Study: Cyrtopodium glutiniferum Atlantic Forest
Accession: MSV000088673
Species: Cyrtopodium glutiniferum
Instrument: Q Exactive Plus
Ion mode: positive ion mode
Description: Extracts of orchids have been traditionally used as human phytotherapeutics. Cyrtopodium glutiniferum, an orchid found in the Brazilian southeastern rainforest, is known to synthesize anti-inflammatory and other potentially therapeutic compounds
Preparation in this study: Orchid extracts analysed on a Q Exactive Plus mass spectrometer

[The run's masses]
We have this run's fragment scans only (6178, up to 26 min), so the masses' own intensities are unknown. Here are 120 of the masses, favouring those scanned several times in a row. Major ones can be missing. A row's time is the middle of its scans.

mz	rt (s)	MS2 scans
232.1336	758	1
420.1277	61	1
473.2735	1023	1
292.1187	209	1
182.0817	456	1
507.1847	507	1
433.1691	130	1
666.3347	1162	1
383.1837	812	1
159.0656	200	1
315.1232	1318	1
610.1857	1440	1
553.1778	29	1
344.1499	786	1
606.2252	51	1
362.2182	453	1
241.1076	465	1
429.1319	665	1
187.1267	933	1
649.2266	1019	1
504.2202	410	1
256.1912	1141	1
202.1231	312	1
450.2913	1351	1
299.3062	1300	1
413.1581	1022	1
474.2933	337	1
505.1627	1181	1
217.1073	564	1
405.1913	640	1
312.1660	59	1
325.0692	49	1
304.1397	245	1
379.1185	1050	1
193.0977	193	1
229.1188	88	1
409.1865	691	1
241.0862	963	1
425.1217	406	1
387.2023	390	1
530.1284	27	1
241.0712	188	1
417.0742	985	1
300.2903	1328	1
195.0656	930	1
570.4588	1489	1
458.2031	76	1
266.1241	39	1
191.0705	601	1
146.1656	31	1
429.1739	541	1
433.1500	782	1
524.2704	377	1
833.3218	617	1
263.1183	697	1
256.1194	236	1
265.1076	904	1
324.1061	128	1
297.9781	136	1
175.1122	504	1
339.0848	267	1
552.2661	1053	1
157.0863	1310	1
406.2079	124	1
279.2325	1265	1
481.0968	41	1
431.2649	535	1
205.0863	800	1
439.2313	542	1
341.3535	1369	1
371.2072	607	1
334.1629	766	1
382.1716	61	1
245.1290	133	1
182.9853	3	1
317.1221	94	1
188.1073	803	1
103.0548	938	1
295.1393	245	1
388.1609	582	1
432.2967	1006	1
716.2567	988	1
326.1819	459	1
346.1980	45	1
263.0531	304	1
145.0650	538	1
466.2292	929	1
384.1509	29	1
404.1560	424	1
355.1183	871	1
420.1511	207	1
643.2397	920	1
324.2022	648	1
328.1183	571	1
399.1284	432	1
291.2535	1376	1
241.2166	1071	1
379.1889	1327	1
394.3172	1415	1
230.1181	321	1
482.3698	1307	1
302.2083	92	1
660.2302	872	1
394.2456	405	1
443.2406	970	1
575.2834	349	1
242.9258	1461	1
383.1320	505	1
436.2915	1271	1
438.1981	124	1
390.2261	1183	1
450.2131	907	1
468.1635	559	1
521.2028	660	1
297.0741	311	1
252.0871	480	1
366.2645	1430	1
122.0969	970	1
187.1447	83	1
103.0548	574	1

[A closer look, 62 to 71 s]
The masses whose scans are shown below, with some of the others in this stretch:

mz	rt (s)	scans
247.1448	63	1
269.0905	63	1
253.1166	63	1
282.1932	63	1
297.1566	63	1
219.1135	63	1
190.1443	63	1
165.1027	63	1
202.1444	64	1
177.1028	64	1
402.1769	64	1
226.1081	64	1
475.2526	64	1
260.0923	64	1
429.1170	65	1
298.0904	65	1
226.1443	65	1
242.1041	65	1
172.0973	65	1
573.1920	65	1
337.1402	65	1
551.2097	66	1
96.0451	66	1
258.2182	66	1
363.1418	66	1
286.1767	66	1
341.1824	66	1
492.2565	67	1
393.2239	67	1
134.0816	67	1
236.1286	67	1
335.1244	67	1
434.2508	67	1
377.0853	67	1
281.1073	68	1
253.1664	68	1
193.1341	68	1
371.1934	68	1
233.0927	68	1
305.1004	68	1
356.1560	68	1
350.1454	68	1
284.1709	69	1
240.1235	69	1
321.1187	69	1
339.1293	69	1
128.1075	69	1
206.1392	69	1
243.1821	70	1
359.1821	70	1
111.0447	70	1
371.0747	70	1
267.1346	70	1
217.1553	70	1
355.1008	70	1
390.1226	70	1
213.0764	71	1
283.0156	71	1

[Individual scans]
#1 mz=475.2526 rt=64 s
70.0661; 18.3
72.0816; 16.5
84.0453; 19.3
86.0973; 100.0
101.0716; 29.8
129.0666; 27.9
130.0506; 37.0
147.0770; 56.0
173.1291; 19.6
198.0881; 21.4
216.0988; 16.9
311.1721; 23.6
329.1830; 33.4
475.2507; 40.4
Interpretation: C19H35N6O8+; most likely C19H34N6O8 as [M+H]+. No structure assigned.
Assigned peaks: 475.2507 C19H35N6O8+ (precursor); 329.1830 C14H25N4O5+; 216.0988 C8H14N3O4+; 198.0881 C8H12N3O3+; 173.1291 C8H17N2O2+; 147.0770 C5H11N2O3+; 130.0506 C5H8NO3+; 129.0666 C5H9N2O2+; 101.0716 C4H9N2O+; 86.0973 C5H12N+; 84.0453 C4H6NO+; 72.0816 C4H10N+; 70.0661 C4H8N+

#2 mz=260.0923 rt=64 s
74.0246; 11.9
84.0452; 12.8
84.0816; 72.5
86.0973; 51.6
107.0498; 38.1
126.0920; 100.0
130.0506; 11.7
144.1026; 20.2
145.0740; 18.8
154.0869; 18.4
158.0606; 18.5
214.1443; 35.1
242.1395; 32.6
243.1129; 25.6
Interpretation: C14H14NO4+; most likely C14H13NO4 as [M+H]+. No structure assigned.

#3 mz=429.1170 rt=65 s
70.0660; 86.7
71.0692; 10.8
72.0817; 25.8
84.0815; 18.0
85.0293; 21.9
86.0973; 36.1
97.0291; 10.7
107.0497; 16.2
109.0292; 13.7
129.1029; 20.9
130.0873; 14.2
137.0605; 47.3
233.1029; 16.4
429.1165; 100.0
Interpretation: By mass alone: 137.0605 C8H9O2+, 130.0873 C6H12NO2+, 129.1029 C6H13N2O+, 109.0292 C6H5O2+, 107.0497 C7H7O+, 97.0291 C5H5O2+, 86.0973 C5H12N+, 85.0293 C4H5O2+, 84.0815 C5H10N+. Commonly read as 86.0973 (leucine or isoleucine immonium), 84.0815 (lysine or pipecolate immonium), though other structures fit.

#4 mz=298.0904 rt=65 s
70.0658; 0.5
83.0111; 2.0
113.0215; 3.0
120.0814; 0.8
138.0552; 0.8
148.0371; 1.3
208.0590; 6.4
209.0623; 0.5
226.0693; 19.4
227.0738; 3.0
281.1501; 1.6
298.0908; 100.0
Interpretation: Level 3: related to the [M+Na]+ ion of N-Acetylmuramic Acid, CC(=O)NC1C(O)OC(CO)C(O)C1OC(C)C(=O)O, with -H2O (-18.0106 Da). That gives C11H17NNaO7+. The scaffold is a hypothesis.
Assigned peaks: 298.0908 C11H17NNaO7+ (precursor); 226.0693 C8H13NNaO5+; 208.0590 C8H11NNaO4+; 148.0371 C6H7NNaO2+; 138.0552 C7H8NO2+; 113.0215 C3H6NaO3+; 83.0111 C2H4NaO2+; 70.0658 C4H8N+

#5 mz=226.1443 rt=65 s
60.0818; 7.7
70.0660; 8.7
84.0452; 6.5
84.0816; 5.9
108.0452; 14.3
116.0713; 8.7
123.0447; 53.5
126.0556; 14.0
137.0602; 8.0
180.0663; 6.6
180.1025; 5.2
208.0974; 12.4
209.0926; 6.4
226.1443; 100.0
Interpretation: C12H20NO3+; most likely C12H20NO3 as [M]+. No structure assigned.
Assigned peaks: 226.1443 C12H20NO3+ (precursor); 180.1025 C10H14NO2+; 137.0602 C8H9O2+; 126.0556 C6H8NO2+; 123.0447 C7H7O2+; 116.0713 C5H10NO2+; 108.0452 C6H6NO+; 84.0816 C5H10N+; 84.0452 C4H6NO+; 70.0660 C4H8N+; 60.0818 C3H10N+

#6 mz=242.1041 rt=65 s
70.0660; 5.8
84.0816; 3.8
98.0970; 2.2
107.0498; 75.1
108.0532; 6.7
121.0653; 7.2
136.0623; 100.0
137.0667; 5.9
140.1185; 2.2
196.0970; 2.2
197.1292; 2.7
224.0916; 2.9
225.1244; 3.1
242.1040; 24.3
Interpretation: Ion formula C12H12N5O+; adduct and structure open. Likely class: Imidazopyrimidines.
Assigned peaks: 242.1040 C12H12N5O+ (precursor); 136.0623 C5H6N5+; 121.0653 C8H9O+; 107.0498 C7H7O+; 70.0660 C4H8N+

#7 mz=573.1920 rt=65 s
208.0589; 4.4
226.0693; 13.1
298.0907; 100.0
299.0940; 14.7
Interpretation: C22H34N2NaO14+; most likely C11H17NO7 as [2M+Na]+. No structure assigned. Another ion of the same compound would help confirm this.
Assigned peaks: 298.0907 C11H17NNaO7+; 226.0693 C8H13NNaO5+; 208.0589 C8H11NNaO4+

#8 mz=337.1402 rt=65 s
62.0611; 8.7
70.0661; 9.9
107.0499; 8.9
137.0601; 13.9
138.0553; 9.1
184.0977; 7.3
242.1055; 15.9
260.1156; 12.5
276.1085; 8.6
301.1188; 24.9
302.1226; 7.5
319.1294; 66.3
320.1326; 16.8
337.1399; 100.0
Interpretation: C16H21N2O6+; most likely C16H20N2O6 as [M+H]+. No structure assigned.

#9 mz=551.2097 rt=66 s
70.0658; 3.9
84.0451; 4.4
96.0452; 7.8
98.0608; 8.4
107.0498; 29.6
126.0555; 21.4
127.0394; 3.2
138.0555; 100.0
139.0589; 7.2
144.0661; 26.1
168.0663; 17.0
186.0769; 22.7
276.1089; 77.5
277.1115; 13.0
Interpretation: Elutes with scan 7, and the two masses fit one molecule, C11H17NO7, as [2M+Na]+ there and [2M+H]+ here. The ion is then C22H35N2O14+.
Assigned peaks: 276.1089 C11H18NO7+; 186.0769 C8H12NO4+; 168.0663 C8H10NO3+; 144.0661 C6H10NO3+; 138.0555 C7H8NO2+; 126.0555 C6H8NO2+; 107.0498 C7H7O+; 98.0608 C5H8NO+; 96.0452 C5H6NO+; 84.0451 C4H6NO+

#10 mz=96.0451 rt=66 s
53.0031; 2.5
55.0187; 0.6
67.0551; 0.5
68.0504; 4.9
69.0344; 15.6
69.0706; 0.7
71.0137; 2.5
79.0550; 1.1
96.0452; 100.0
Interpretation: Neutral losses: HCN to 69.0344, CO to 68.0504.

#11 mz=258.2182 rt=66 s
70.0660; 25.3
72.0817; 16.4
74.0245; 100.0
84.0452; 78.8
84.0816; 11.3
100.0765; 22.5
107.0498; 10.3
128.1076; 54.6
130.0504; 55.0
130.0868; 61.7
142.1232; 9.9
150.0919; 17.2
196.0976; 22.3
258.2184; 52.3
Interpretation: Formula candidates: C13H28N3O2+, score 0.25. By mass alone: 142.1232 C8H16NO+, 130.0868 C6H12NO2+, 128.1076 C7H14NO+, 100.0765 C5H10NO+, 84.0816 C5H10N+, 84.0452 C4H6NO+, 74.0245 C2H4NO2+. Commonly read as 84.0452 (glutamate or glutamine fragment), though other structures fit.

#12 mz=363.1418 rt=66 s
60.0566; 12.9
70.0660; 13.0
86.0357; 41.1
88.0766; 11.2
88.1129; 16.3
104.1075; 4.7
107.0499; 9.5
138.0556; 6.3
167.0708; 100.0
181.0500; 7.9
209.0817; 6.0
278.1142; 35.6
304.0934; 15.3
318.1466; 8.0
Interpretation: By mass alone: 138.0556 C7H8NO2+, 107.0499 C7H7O+, 88.1129 C5H14N+, 88.0766 C4H10NO+.

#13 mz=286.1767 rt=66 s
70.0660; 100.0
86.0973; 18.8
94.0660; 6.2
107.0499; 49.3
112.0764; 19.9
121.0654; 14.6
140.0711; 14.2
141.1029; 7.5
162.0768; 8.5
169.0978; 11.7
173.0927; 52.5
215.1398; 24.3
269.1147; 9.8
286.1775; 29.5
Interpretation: C13H24N3O4+; most likely C13H23N3O4 as [M+H]+. No structure assigned.
Assigned peaks: 286.1775 C13H24N3O4+ (precursor); 215.1398 C10H19N2O3+; 173.0927 C7H13N2O3+; 169.0978 C8H13N2O2+; 162.0768 C6H12NO4+; 141.1029 C7H13N2O+; 140.0711 C7H10NO2+; 121.0654 C8H9O+; 112.0764 C6H10NO+; 107.0499 C7H7O+; 94.0660 C6H8N+; 86.0973 C5H12N+; 70.0660 C4H8N+

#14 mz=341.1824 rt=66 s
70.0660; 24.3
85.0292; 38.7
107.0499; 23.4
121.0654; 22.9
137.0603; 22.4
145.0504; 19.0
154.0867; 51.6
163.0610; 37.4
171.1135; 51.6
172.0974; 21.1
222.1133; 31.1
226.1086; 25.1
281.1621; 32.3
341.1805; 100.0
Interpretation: Formula candidates: C15H25N4O5+, score 0.30. Neutral losses: C2H4O2 to 281.1621. By mass alone: 172.0974 C8H14NO3+, 171.1135 C8H15N2O2+, 163.0610 C6H11O5+, 154.0867 C8H12NO2+, 137.0603 C8H9O2+, 121.0654 C8H9O+, 107.0499 C7H7O+, 85.0292 C4H5O2+. Commonly read as 163.0610 (hexose oxonium), though other structures fit.

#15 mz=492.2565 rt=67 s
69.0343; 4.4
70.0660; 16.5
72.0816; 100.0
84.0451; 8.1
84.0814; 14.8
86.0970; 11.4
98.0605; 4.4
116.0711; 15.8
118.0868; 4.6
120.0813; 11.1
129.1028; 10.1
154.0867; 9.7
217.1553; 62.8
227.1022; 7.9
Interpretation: Formula candidates: C21H38N3O10+, score 0.39. By mass alone: 154.0867 C8H12NO2+, 129.1028 C6H13N2O+, 120.0813 C8H10N+, 116.0711 C5H10NO2+, 86.0970 C5H12N+, 84.0814 C5H10N+, 84.0451 C4H6NO+, 72.0816 C4H10N+, 70.0660 C4H8N+. Commonly read as 70.0660 (proline immonium), though other structures fit.

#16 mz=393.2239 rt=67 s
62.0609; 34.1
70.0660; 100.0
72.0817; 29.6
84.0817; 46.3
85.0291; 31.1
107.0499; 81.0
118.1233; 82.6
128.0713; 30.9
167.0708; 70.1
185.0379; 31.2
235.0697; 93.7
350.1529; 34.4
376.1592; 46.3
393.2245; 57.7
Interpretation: Tentative composition C17H33N2O8+. Another ion of the same compound would help confirm this.
Assigned peaks: 393.2245 C17H33N2O8+ (precursor); 167.0708 C9H11O3+; 128.0713 C6H10NO2+; 118.1233 C6H16NO+; 107.0499 C7H7O+; 85.0291 C4H5O2+; 84.0817 C5H10N+; 72.0817 C4H10N+; 70.0660 C4H8N+; 62.0609 C2H8NO+

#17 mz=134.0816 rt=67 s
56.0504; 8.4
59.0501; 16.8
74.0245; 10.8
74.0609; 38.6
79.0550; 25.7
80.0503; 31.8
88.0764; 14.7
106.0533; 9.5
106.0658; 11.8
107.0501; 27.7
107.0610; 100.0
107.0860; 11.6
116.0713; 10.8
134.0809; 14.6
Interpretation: C5H12NO3+; most likely C5H11NO3 as [M+H]+. No structure assigned.

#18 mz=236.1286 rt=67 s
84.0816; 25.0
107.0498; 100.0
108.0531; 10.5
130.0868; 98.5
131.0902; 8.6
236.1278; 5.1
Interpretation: C13H18NO3+; most likely C13H17NO3 as [M+H]+. No structure assigned.
Assigned peaks: 236.1278 C13H18NO3+ (precursor); 130.0868 C6H12NO2+; 107.0498 C7H7O+; 84.0816 C5H10N+

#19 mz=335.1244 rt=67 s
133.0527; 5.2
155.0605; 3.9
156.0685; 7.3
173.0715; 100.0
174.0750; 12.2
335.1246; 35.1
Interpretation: Tentatively OCC1OC(ON=Cc2ccnc3ccccc23)C(O)C(O)C1O or a related isomer (C16H18N2O6, [M+H]+).
Possible structures for C16H18N2O6 [M+H]+ (probability): 28% OCC1OC(ON=Cc2ccnc3ccccc23)C(O)C(O)C1O; 5% OCC1OC(ON=Cc2ccc3ccccc3n2)C(O)C(O)C1O; 67% not listed
Assigned peaks: 335.1246 C16H19N2O6+ (precursor); 173.0715 C10H9N2O+

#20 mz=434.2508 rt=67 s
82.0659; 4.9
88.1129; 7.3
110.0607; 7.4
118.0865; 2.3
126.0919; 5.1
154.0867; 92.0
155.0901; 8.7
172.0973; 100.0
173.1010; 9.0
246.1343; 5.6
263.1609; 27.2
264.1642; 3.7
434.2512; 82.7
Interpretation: Formula candidates: C19H36N3O8+, score 0.52. Assuming C19H36N3O8+: fragments: 263.1609 C11H23N2O5+, 246.1343 C11H20NO5+, 172.0973 C8H14NO3+, 154.0867 C8H12NO2+, 126.0919 C7H12NO+, 110.0607 C6H8NO+, 88.1129 C5H14N+, 82.0659 C5H8N+.

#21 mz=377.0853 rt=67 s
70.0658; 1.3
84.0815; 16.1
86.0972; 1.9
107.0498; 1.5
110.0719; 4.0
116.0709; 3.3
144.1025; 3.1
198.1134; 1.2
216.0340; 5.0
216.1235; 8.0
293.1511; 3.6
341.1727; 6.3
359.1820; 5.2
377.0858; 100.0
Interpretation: By mass alone: 144.1025 C7H14NO2+, 116.0709 C5H10NO2+, 110.0719 C5H8N3+, 107.0498 C7H7O+, 86.0972 C5H12N+, 84.0815 C5H10N+, 70.0658 C4H8N+. Commonly read as 110.0719 (histidine immonium), 84.0815 (lysine or pipecolate immonium), though other structures fit.

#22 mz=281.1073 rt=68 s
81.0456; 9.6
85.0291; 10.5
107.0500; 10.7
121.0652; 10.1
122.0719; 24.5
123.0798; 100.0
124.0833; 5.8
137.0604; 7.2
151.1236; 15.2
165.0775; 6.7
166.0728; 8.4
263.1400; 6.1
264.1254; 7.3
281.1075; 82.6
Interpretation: [M+H]+ of C12H16N4O2S; best candidate, uncertain: Cc1ncc(Cn2c(C)c(CCO)sc2=O)c(N)n1. This scan alone may not settle the call.
Possible structures for C12H16N4O2S [M+H]+ (probability): 60% Cc1ncc(Cn2c(C)c(CCO)sc2=O)c(N)n1; 40% not listed
Assigned peaks: 281.1075 C12H17N4O2S+ (precursor); 165.0775 C7H9N4O+; 151.1236 C9H15N2+; 137.0604 C8H9O2+; 123.0798 C6H9N3+•; 122.0719 C6H8N3+; 121.0652 C8H9O+; 107.0500 C7H7O+; 85.0291 C4H5O2+; 81.0456 C4H5N2+

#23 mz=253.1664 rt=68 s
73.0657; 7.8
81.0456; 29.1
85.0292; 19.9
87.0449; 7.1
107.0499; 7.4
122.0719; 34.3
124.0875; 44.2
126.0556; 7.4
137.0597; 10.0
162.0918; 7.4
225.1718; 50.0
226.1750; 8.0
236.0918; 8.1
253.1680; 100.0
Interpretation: C12H21N4O2+; most likely C12H20N4O2 as [M+H]+. No structure assigned.
Assigned peaks: 253.1680 C12H21N4O2+ (precursor); 225.1718 C11H21N4O+; 162.0918 C10H12NO+; 137.0597 C8H9O2+; 126.0556 C6H8NO2+; 124.0875 C6H10N3+; 122.0719 C6H8N3+; 107.0499 C7H7O+; 87.0449 C4H7O2+; 85.0292 C4H5O2+; 81.0456 C4H5N2+; 73.0657 C4H9O+

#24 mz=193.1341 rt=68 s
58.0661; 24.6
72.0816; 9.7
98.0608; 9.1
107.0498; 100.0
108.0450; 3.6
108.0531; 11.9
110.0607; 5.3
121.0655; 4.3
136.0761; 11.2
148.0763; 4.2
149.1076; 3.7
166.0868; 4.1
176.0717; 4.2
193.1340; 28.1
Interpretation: C11H17N2O+; most likely C11H16N2O as [M+H]+. No structure assigned.
Assigned peaks: 193.1340 C11H17N2O+ (precursor); 148.0763 C9H10NO+; 136.0761 C8H10NO+; 121.0655 C8H9O+; 110.0607 C6H8NO+; 107.0498 C7H7O+; 98.0608 C5H8NO+; 72.0816 C4H10N+; 58.0661 C3H8N+

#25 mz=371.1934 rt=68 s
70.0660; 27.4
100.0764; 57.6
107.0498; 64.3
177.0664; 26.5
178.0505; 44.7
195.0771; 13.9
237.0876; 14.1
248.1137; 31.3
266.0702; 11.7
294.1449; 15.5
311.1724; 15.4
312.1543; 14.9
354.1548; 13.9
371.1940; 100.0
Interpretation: Tentative composition C16H27N4O6+.
Assigned peaks: 371.1940 C16H27N4O6+ (precursor); 311.1724 C14H23N4O4+; 248.1137 C10H18NO6+; 237.0876 C11H13N2O4+; 195.0771 C9H11N2O3+; 178.0505 C9H8NO3+; 177.0664 C9H9N2O2+; 107.0498 C7H7O+; 100.0764 C5H10NO+; 70.0660 C4H8N+

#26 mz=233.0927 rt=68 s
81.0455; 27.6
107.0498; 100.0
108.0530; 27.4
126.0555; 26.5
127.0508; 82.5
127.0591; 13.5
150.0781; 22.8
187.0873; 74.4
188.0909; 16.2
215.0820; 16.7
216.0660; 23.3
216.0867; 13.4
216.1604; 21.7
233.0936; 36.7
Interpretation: C12H13N2O3+; most likely C12H12N2O3 as [M+H]+. No structure assigned.
Assigned peaks: 233.0936 C12H13N2O3+ (precursor); 216.0660 C12H10NO3+; 215.0820 C12H11N2O2+; 187.0873 C11H11N2O+; 127.0508 C5H7N2O2+; 126.0555 C6H8NO2+; 107.0498 C7H7O+; 81.0455 C4H5N2+

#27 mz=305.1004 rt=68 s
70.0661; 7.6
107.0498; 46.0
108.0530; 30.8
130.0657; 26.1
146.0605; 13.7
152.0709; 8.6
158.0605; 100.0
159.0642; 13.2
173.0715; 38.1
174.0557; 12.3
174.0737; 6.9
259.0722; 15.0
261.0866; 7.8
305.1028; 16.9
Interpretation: Ion formula C14H18NaO6+; adduct and structure open. Another ion of the same compound would help confirm this. Much of the strong signal is not assigned to this ion.

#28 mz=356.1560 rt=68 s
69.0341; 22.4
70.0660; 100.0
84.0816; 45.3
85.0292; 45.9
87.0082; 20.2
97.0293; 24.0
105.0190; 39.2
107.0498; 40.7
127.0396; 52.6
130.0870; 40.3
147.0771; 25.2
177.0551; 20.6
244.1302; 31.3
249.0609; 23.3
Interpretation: Ion formula C13H26NO10+; adduct and structure open.
Assigned peaks: 177.0551 C10H9O3+; 127.0396 C6H7O3+; 107.0498 C7H7O+; 105.0190 C3H5O4+; 97.0293 C5H5O2+; 87.0082 C3H3O3+; 85.0292 C4H5O2+; 69.0341 C4H5O+

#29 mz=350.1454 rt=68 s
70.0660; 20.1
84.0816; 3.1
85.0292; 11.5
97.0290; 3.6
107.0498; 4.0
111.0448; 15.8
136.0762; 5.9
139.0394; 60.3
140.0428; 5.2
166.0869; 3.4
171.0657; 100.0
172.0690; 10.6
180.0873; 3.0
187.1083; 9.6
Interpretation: Ion formula C14H24NO9+; adduct and structure open. Likely class: Organooxygen compounds.
Assigned peaks: 171.0657 C8H11O4+; 139.0394 C7H7O3+; 111.0448 C6H7O2+; 85.0292 C4H5O2+

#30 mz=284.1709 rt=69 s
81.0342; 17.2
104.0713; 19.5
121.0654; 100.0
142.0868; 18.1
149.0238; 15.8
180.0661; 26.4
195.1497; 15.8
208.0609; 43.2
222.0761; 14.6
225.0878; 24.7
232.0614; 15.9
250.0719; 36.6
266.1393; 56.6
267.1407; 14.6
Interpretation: By mass alone: 104.0713 C4H10NO2+, 81.0342 C5H5O+.

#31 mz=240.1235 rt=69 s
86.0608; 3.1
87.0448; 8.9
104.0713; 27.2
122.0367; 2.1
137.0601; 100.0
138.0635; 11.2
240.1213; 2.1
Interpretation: Tentatively 4-[(4-hydroxy-3-methoxyphenyl)methylamino]butanoic acid, COc1cc(CNCCCC(=O)O)ccc1O or a related isomer (C12H17NO4, [M+H]+).
Assigned peaks: 137.0601 C8H9O2+; 104.0713 C4H10NO2+; 87.0448 C4H7O2+

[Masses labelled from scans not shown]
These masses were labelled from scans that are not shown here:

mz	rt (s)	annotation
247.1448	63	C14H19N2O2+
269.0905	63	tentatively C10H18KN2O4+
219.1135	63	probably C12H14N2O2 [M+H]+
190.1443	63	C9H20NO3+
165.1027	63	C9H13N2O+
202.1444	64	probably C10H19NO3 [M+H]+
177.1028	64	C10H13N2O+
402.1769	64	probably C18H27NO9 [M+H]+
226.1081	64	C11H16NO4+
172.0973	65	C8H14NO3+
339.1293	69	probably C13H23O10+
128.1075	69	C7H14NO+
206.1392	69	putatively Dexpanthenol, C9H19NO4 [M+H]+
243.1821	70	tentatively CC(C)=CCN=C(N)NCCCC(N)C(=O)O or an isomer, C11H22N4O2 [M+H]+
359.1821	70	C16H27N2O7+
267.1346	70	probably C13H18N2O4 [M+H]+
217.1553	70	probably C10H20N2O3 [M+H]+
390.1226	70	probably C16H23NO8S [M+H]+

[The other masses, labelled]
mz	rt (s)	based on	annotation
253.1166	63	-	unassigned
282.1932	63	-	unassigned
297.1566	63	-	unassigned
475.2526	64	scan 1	probably C19H34N6O8 [M+H]+
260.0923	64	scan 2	probably C14H13NO4 [M+H]+
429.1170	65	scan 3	unassigned
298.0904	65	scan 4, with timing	probably [M+Na]+ of the molecule that gives 573.1920 (C11H17NO7)
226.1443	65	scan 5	probably C12H20NO3 [M]+
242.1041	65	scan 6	C12H12N5O+
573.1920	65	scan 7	probably C11H17NO7 [2M+Na]+
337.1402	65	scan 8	probably C16H20N2O6 [M+H]+
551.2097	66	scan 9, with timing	probably [2M+H]+ of the molecule that gives 573.1920 (C11H17NO7)
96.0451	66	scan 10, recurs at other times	unassigned (perhaps background, or a peak's tail)
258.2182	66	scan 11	unassigned
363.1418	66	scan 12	unassigned
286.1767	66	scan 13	probably C13H23N3O4 [M+H]+
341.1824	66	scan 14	unassigned
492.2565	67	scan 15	unassigned
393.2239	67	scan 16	tentatively C17H33N2O8+
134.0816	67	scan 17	probably C5H11NO3 [M+H]+
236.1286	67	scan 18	probably C13H17NO3 [M+H]+
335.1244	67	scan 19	tentatively OCC1OC(ON=Cc2ccnc3ccccc23)C(O)C(O)C1O or an isomer, C16H18N2O6 [M+H]+
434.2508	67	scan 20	unassigned
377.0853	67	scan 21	unassigned
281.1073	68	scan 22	tentatively Cc1ncc(Cn2c(C)c(CCO)sc2=O)c(N)n1, C12H16N4O2S [M+H]+
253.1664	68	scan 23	probably C12H20N4O2 [M+H]+
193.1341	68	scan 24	probably C11H16N2O [M+H]+
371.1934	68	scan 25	tentatively C16H27N4O6+
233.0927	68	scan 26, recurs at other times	probably C12H12N2O3 [M+H]+ (perhaps background, or a peak's tail)
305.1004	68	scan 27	probably C14H18NaO6+ (the spectrum may be mixed)
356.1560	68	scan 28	C13H26NO10+
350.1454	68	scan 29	C14H24NO9+
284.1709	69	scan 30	unassigned
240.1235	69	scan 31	tentatively 4-[(4-hydroxy-3-methoxyphenyl)methylamino]butanoic acid or an isomer, C12H17NO4 [M+H]+
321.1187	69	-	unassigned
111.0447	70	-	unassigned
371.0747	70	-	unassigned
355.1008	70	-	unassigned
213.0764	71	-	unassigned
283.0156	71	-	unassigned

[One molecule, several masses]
- At 65 s, 3 masses probably come from one molecule, C11H17NO7: 573.1920 [2M+Na]+, 298.0904 [M+Na]+ and 551.2097 [2M+H]+.